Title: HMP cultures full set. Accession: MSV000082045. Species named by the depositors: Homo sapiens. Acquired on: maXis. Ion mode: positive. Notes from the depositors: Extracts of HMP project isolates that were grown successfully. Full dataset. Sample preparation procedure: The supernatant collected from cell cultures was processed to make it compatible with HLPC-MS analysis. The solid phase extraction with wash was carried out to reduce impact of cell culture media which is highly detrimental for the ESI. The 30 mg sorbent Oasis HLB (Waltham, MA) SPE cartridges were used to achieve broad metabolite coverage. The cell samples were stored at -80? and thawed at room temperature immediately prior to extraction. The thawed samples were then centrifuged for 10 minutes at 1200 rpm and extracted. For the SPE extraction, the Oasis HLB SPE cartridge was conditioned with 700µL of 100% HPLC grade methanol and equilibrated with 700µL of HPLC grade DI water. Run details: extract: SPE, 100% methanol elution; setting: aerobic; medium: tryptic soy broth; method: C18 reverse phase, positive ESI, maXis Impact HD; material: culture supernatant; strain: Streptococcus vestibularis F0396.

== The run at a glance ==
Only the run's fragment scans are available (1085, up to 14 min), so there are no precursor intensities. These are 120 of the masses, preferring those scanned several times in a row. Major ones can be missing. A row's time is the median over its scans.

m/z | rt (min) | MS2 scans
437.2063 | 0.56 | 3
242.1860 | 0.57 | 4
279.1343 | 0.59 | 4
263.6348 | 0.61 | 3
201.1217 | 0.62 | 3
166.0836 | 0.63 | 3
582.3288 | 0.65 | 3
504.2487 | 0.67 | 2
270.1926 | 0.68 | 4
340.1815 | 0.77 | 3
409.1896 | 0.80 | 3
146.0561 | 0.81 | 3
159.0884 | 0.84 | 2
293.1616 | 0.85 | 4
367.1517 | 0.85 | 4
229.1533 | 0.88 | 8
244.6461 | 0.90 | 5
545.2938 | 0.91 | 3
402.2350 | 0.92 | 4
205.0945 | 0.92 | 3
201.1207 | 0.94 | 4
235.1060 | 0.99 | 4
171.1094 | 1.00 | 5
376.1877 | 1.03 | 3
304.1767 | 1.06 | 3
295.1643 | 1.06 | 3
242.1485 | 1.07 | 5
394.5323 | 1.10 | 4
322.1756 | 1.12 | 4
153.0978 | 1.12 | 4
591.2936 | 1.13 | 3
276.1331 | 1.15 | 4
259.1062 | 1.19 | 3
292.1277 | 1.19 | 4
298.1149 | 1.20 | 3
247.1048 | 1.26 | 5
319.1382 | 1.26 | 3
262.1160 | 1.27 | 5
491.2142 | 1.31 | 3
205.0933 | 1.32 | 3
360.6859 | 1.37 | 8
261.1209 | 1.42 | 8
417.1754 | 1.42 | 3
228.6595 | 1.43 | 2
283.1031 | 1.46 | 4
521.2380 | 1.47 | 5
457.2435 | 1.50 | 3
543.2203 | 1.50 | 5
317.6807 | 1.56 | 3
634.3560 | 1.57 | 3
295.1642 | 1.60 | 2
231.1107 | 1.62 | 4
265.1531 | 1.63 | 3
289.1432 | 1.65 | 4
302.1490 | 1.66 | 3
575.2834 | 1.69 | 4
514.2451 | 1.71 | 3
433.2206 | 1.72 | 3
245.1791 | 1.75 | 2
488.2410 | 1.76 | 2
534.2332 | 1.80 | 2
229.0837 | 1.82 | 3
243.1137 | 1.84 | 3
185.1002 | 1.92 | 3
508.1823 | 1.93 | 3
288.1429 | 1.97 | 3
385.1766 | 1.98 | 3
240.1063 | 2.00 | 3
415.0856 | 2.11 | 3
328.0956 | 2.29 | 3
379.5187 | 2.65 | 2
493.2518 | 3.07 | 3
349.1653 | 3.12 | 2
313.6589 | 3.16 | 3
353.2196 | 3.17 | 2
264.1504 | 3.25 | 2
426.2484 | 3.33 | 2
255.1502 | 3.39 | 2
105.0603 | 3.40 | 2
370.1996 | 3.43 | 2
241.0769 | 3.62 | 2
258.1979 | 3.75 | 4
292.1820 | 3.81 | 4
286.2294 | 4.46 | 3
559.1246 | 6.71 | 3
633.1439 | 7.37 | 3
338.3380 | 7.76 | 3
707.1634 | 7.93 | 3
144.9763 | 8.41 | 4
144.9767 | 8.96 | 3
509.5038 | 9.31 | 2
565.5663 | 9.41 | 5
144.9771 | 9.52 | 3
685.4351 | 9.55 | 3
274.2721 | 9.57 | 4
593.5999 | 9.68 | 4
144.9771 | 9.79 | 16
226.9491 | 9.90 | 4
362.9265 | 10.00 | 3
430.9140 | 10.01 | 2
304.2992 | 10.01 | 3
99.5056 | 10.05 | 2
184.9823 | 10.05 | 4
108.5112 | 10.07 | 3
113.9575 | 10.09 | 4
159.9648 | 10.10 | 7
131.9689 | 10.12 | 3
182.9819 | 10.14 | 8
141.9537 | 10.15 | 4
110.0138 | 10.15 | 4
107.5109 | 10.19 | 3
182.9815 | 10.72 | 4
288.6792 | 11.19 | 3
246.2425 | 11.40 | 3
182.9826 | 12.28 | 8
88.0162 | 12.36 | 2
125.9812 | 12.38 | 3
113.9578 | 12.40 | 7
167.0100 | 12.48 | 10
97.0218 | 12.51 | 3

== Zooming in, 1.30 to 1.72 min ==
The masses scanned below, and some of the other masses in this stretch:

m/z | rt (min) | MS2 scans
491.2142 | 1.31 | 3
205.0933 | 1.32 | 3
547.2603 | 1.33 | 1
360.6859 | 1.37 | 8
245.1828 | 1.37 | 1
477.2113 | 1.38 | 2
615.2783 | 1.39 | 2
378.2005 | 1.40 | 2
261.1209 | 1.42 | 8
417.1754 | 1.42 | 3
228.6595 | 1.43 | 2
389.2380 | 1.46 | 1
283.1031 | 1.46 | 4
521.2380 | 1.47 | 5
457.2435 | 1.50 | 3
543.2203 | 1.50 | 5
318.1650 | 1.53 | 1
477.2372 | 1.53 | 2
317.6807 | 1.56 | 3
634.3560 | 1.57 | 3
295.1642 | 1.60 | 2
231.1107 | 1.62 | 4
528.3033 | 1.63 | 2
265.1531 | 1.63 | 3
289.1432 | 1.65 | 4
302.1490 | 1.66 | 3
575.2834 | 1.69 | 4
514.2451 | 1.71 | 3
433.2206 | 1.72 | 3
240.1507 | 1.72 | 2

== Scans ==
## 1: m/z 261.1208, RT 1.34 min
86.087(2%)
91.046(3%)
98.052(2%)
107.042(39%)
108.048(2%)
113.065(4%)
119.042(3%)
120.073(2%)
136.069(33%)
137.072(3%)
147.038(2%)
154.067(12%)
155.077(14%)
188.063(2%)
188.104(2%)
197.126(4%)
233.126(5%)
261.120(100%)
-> Ion formula C9H17N4O5+; adduct and structure open. May be an in-source fragment.

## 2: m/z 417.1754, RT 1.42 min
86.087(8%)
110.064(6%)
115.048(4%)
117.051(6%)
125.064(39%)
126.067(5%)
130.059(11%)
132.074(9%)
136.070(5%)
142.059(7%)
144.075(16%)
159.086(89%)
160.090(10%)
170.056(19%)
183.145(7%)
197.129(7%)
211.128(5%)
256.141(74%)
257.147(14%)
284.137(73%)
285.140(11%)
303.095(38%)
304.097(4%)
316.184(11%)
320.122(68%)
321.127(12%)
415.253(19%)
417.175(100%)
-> Likely O=C(O)CC(NC(=O)C(Cc1c[nH]c2ccccc12)NC(=O)C1CCCN1)C(=O)O or a close isomer (C20H24N4O6, [M+H]+).
Peaks:
- 144.075 C5H10N3O2+
- 159.086 C5H11N4O2+
- 170.056 C6H8N3O3+
- 197.129 C10H17N2O2+
- 256.141 C12H20N2O4+•
- 284.137 C16H18N3O2+
- 303.095 C15H15N2O5+
- 320.122 C15H18N3O5+ (loss of C5H7NO)
- 417.175 C20H25N4O6+ precursor

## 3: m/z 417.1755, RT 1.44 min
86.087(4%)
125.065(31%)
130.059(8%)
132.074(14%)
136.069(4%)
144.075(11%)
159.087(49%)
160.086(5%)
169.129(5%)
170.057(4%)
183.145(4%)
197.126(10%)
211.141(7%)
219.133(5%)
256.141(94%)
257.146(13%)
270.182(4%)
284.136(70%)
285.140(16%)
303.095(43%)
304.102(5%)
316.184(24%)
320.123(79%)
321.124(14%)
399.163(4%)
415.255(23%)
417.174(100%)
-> Likely O=C(O)CC(NC(=O)C(Cc1c[nH]c2ccccc12)NC(=O)C1CCCN1)C(=O)O or a close isomer (C20H24N4O6, [M+H]+).
Peaks:
- 159.087 C5H11N4O2+
- 160.086 C9H10N3+
- 219.133 C9H19N2O4+
- 256.141 C12H20N2O4+•
- 303.095 C15H15N2O5+
- 320.123 C15H18N3O5+ (loss of C5H7NO)
- 399.163 C20H23N4O5+ (loss of H2O)
- 417.174 C20H25N4O6+ precursor

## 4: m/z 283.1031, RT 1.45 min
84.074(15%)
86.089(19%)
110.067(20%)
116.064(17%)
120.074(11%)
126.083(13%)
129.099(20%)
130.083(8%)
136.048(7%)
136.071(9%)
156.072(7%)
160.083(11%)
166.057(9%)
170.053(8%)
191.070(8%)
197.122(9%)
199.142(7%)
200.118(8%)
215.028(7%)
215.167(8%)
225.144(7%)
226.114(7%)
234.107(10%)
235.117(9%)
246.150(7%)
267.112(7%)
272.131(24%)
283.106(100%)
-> Tentative composition C14H16N2NaO3+. Another ion of the same compound would help confirm this. Some main peaks are unassigned, so the spectrum may be mixed.

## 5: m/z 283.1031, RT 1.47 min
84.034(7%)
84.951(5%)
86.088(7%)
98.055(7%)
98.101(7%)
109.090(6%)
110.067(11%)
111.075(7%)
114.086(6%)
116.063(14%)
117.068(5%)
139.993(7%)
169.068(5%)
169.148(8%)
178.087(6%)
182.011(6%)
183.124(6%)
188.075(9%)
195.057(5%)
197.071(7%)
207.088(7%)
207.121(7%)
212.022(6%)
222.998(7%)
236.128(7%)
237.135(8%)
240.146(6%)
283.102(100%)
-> Tentative composition C14H16N2NaO3+. Another ion of the same compound would help confirm this.

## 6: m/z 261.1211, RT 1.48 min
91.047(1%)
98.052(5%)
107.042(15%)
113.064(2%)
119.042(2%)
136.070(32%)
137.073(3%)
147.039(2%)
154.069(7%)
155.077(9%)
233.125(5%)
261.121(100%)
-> Tentative composition C14H17N2O3+. A better scan would help confirm this.

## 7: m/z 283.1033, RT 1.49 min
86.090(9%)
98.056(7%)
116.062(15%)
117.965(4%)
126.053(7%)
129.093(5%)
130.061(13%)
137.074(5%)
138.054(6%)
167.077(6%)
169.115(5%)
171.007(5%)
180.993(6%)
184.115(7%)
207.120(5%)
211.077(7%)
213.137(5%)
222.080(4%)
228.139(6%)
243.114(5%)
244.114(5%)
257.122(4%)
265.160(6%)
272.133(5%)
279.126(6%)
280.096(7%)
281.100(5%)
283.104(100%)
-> Tentative composition C14H16N2NaO3+. Another ion of the same compound would help confirm this.

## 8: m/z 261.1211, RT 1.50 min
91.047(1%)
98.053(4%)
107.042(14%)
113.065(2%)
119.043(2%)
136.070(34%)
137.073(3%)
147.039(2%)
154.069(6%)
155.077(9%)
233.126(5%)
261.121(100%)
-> Tentative composition C14H17N2O3+. A better scan would help confirm this.

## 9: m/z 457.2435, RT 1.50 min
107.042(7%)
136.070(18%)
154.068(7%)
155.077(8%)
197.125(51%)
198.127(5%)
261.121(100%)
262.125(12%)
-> Tentatively Mabetailiamide, CC(C)C1NC(=O)C2CCCN2C(=O)C(Cc2ccc(O)cc2)NC(=O)C2CCCN2C1=O or a related isomer (C24H32N4O5, [M+H]+).
Peaks:
- 136.070 C3H10N3O3+
- 197.125 C5H17N4O4+
- 261.121 C14H17N2O3+

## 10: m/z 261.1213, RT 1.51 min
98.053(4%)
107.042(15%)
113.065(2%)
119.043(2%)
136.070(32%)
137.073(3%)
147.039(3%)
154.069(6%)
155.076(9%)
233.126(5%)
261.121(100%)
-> Tentative composition C14H17N2O3+. A better scan would help confirm this.

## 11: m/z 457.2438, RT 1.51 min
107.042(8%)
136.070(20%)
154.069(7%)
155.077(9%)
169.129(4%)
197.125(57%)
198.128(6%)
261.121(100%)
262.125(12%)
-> Tentatively Mabetailiamide, CC(C)C1NC(=O)C2CCCN2C(=O)C(Cc2ccc(O)cc2)NC(=O)C2CCCN2C1=O or a related isomer (C24H32N4O5, [M+H]+).
Peaks:
- 136.070 C3H10N3O3+
- 197.125 C5H17N4O4+
- 261.121 C14H17N2O3+

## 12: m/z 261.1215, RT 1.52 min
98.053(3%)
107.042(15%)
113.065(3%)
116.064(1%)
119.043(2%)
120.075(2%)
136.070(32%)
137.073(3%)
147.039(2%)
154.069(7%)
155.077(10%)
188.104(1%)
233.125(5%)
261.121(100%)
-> Tentative composition C14H17N2O3+. A better scan would help confirm this.

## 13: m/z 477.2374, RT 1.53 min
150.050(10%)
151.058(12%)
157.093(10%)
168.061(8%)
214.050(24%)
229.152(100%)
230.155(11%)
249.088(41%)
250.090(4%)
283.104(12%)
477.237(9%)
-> Ion C20H37N4O7S+, likely [M+H]+ of C20H36N4O7S; structure open.

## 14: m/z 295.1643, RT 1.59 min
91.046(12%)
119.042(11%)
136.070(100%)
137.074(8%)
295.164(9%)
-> Tentative composition C15H23N2O4+. A better scan would help confirm this. Some main peaks are unassigned, so the spectrum may be mixed.

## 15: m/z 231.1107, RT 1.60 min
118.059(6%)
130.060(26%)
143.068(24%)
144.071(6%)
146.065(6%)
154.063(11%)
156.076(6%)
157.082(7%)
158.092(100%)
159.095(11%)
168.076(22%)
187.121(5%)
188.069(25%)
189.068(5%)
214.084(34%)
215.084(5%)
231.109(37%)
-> Tentative composition C13H15N2O2+. A better scan would help confirm this. Some main peaks are unassigned, so the spectrum may be mixed.

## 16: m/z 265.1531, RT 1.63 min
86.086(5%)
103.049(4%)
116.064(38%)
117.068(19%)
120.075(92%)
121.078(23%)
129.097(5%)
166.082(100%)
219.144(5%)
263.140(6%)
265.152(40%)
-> Tentative composition C14H21N2O3+. A better scan would help confirm this. Some main peaks are unassigned, so the spectrum may be mixed.

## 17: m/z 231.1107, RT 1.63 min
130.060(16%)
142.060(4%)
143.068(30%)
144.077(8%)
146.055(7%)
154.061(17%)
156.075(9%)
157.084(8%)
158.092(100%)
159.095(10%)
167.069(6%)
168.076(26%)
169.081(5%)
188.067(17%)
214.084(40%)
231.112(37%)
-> Tentative composition C13H15N2O2+. A better scan would help confirm this. Some main peaks are unassigned, so the spectrum may be mixed.

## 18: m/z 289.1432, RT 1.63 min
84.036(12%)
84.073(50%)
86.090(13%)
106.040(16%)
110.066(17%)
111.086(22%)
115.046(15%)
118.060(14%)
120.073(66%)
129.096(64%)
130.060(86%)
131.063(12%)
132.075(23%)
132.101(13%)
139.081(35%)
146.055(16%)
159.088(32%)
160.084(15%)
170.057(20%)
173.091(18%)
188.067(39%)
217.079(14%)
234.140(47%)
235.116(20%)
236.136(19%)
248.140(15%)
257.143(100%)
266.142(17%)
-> Unassigned.

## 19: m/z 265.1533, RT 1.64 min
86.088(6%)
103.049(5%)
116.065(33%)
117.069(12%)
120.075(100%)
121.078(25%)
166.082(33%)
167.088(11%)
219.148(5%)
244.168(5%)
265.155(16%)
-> Tentative composition C14H21N2O3+. A better scan would help confirm this. Some main peaks are unassigned, so the spectrum may be mixed.

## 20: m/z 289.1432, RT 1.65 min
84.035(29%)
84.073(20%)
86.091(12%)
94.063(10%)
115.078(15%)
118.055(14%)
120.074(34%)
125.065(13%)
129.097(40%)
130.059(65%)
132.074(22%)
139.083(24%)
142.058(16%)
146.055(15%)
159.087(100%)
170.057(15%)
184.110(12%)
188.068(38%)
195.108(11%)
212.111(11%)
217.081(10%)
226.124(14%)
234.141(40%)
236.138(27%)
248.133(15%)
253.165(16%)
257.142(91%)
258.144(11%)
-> Precursor loses HCl to 253.165.

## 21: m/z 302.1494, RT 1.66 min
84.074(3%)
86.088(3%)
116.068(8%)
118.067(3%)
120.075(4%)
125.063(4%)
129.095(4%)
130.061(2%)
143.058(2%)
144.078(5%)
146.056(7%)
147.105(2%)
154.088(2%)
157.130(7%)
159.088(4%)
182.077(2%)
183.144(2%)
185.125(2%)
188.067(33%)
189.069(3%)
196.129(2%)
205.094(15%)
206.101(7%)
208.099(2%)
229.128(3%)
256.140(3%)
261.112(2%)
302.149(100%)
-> Ion formula C16H20N3O3+; adduct and structure open. A better scan would help confirm this.

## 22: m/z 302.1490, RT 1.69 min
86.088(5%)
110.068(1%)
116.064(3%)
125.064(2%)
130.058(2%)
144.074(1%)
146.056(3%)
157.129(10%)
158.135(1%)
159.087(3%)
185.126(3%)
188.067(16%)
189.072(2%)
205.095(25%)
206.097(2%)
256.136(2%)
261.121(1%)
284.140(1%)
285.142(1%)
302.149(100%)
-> Ion formula C16H20N3O3+; adduct and structure open. A better scan would help confirm this.

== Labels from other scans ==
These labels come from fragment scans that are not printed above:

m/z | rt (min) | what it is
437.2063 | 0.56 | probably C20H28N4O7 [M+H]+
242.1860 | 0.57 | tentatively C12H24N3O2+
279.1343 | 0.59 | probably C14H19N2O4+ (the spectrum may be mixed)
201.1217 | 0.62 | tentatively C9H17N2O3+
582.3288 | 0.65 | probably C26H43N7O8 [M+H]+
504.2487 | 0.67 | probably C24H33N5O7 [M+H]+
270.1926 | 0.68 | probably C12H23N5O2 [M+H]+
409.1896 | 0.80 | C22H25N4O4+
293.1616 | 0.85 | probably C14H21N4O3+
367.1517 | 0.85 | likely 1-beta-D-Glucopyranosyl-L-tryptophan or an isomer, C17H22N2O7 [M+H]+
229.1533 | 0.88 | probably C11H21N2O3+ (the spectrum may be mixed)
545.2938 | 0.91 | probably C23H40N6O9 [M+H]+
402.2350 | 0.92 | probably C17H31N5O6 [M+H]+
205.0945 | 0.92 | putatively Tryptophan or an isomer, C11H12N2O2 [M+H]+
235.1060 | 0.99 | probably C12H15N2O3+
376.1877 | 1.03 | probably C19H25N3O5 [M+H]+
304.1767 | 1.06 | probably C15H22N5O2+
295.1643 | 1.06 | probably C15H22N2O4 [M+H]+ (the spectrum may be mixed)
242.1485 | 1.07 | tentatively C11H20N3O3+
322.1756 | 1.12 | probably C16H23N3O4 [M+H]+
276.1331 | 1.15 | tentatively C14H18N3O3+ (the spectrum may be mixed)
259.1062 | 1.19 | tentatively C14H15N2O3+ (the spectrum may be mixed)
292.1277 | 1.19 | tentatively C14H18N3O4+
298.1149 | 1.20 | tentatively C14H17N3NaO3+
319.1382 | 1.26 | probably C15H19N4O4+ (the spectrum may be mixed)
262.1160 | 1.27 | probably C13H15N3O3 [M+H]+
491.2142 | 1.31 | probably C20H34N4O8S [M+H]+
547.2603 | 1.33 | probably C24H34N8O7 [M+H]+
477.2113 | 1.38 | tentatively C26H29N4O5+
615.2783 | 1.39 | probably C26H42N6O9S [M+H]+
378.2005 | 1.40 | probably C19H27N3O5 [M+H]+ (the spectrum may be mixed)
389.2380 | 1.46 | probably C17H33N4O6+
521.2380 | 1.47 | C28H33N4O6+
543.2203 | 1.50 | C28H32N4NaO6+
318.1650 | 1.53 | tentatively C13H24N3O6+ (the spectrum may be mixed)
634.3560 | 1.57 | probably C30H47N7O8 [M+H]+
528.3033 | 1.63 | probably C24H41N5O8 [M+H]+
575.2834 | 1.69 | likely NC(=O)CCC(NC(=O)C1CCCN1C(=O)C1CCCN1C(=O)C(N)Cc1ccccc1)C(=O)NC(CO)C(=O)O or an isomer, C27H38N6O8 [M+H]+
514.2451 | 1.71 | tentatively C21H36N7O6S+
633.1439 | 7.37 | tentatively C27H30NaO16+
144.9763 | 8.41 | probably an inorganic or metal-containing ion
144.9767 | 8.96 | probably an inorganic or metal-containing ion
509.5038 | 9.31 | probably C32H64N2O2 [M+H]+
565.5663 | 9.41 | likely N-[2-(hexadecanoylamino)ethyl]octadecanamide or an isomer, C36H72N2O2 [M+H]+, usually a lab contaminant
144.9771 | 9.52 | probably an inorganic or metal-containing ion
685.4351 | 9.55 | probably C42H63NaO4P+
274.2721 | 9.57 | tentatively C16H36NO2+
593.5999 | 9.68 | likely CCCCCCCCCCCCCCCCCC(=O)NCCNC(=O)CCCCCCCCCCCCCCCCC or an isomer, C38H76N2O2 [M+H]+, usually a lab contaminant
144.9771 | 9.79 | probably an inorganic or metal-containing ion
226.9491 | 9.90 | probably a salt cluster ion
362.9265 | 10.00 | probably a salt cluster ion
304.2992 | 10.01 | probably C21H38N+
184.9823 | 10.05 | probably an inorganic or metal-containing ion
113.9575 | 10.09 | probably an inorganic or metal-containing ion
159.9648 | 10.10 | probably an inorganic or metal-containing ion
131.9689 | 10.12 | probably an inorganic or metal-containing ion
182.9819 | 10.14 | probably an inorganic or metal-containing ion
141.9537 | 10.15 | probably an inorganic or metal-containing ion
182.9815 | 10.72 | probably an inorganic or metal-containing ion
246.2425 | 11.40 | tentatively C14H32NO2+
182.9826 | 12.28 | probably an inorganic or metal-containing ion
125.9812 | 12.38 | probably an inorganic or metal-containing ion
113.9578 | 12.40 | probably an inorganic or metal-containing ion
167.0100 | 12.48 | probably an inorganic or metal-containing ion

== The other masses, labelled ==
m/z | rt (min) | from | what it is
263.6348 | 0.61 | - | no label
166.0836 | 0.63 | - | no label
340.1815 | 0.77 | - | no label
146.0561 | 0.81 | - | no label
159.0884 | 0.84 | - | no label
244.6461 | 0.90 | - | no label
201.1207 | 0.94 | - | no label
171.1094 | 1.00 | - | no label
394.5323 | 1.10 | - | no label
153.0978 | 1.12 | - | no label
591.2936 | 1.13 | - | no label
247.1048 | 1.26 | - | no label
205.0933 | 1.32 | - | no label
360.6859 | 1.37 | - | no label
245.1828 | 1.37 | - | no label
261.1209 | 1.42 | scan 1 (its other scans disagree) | probably C9H17N4O5+
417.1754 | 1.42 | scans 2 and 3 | likely O=C(O)CC(NC(=O)C(Cc1c[nH]c2ccccc12)NC(=O)C1CCCN1)C(=O)O or an isomer, C20H24N4O6 [M+H]+
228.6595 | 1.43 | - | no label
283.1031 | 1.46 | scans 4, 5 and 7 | tentatively C14H16N2NaO3+ (the spectrum may be mixed)
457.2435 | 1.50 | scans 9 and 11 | tentatively Mabetailiamide or an isomer, C24H32N4O5 [M+H]+
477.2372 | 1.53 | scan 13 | probably C20H36N4O7S [M+H]+
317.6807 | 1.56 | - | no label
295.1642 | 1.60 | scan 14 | tentatively C15H23N2O4+ (the spectrum may be mixed)
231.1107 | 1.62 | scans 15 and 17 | tentatively C13H15N2O2+ (the spectrum may be mixed)
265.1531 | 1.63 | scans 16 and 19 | tentatively C14H21N2O3+ (the spectrum may be mixed)
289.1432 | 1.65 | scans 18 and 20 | no label
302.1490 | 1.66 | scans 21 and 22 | probably C16H20N3O3+
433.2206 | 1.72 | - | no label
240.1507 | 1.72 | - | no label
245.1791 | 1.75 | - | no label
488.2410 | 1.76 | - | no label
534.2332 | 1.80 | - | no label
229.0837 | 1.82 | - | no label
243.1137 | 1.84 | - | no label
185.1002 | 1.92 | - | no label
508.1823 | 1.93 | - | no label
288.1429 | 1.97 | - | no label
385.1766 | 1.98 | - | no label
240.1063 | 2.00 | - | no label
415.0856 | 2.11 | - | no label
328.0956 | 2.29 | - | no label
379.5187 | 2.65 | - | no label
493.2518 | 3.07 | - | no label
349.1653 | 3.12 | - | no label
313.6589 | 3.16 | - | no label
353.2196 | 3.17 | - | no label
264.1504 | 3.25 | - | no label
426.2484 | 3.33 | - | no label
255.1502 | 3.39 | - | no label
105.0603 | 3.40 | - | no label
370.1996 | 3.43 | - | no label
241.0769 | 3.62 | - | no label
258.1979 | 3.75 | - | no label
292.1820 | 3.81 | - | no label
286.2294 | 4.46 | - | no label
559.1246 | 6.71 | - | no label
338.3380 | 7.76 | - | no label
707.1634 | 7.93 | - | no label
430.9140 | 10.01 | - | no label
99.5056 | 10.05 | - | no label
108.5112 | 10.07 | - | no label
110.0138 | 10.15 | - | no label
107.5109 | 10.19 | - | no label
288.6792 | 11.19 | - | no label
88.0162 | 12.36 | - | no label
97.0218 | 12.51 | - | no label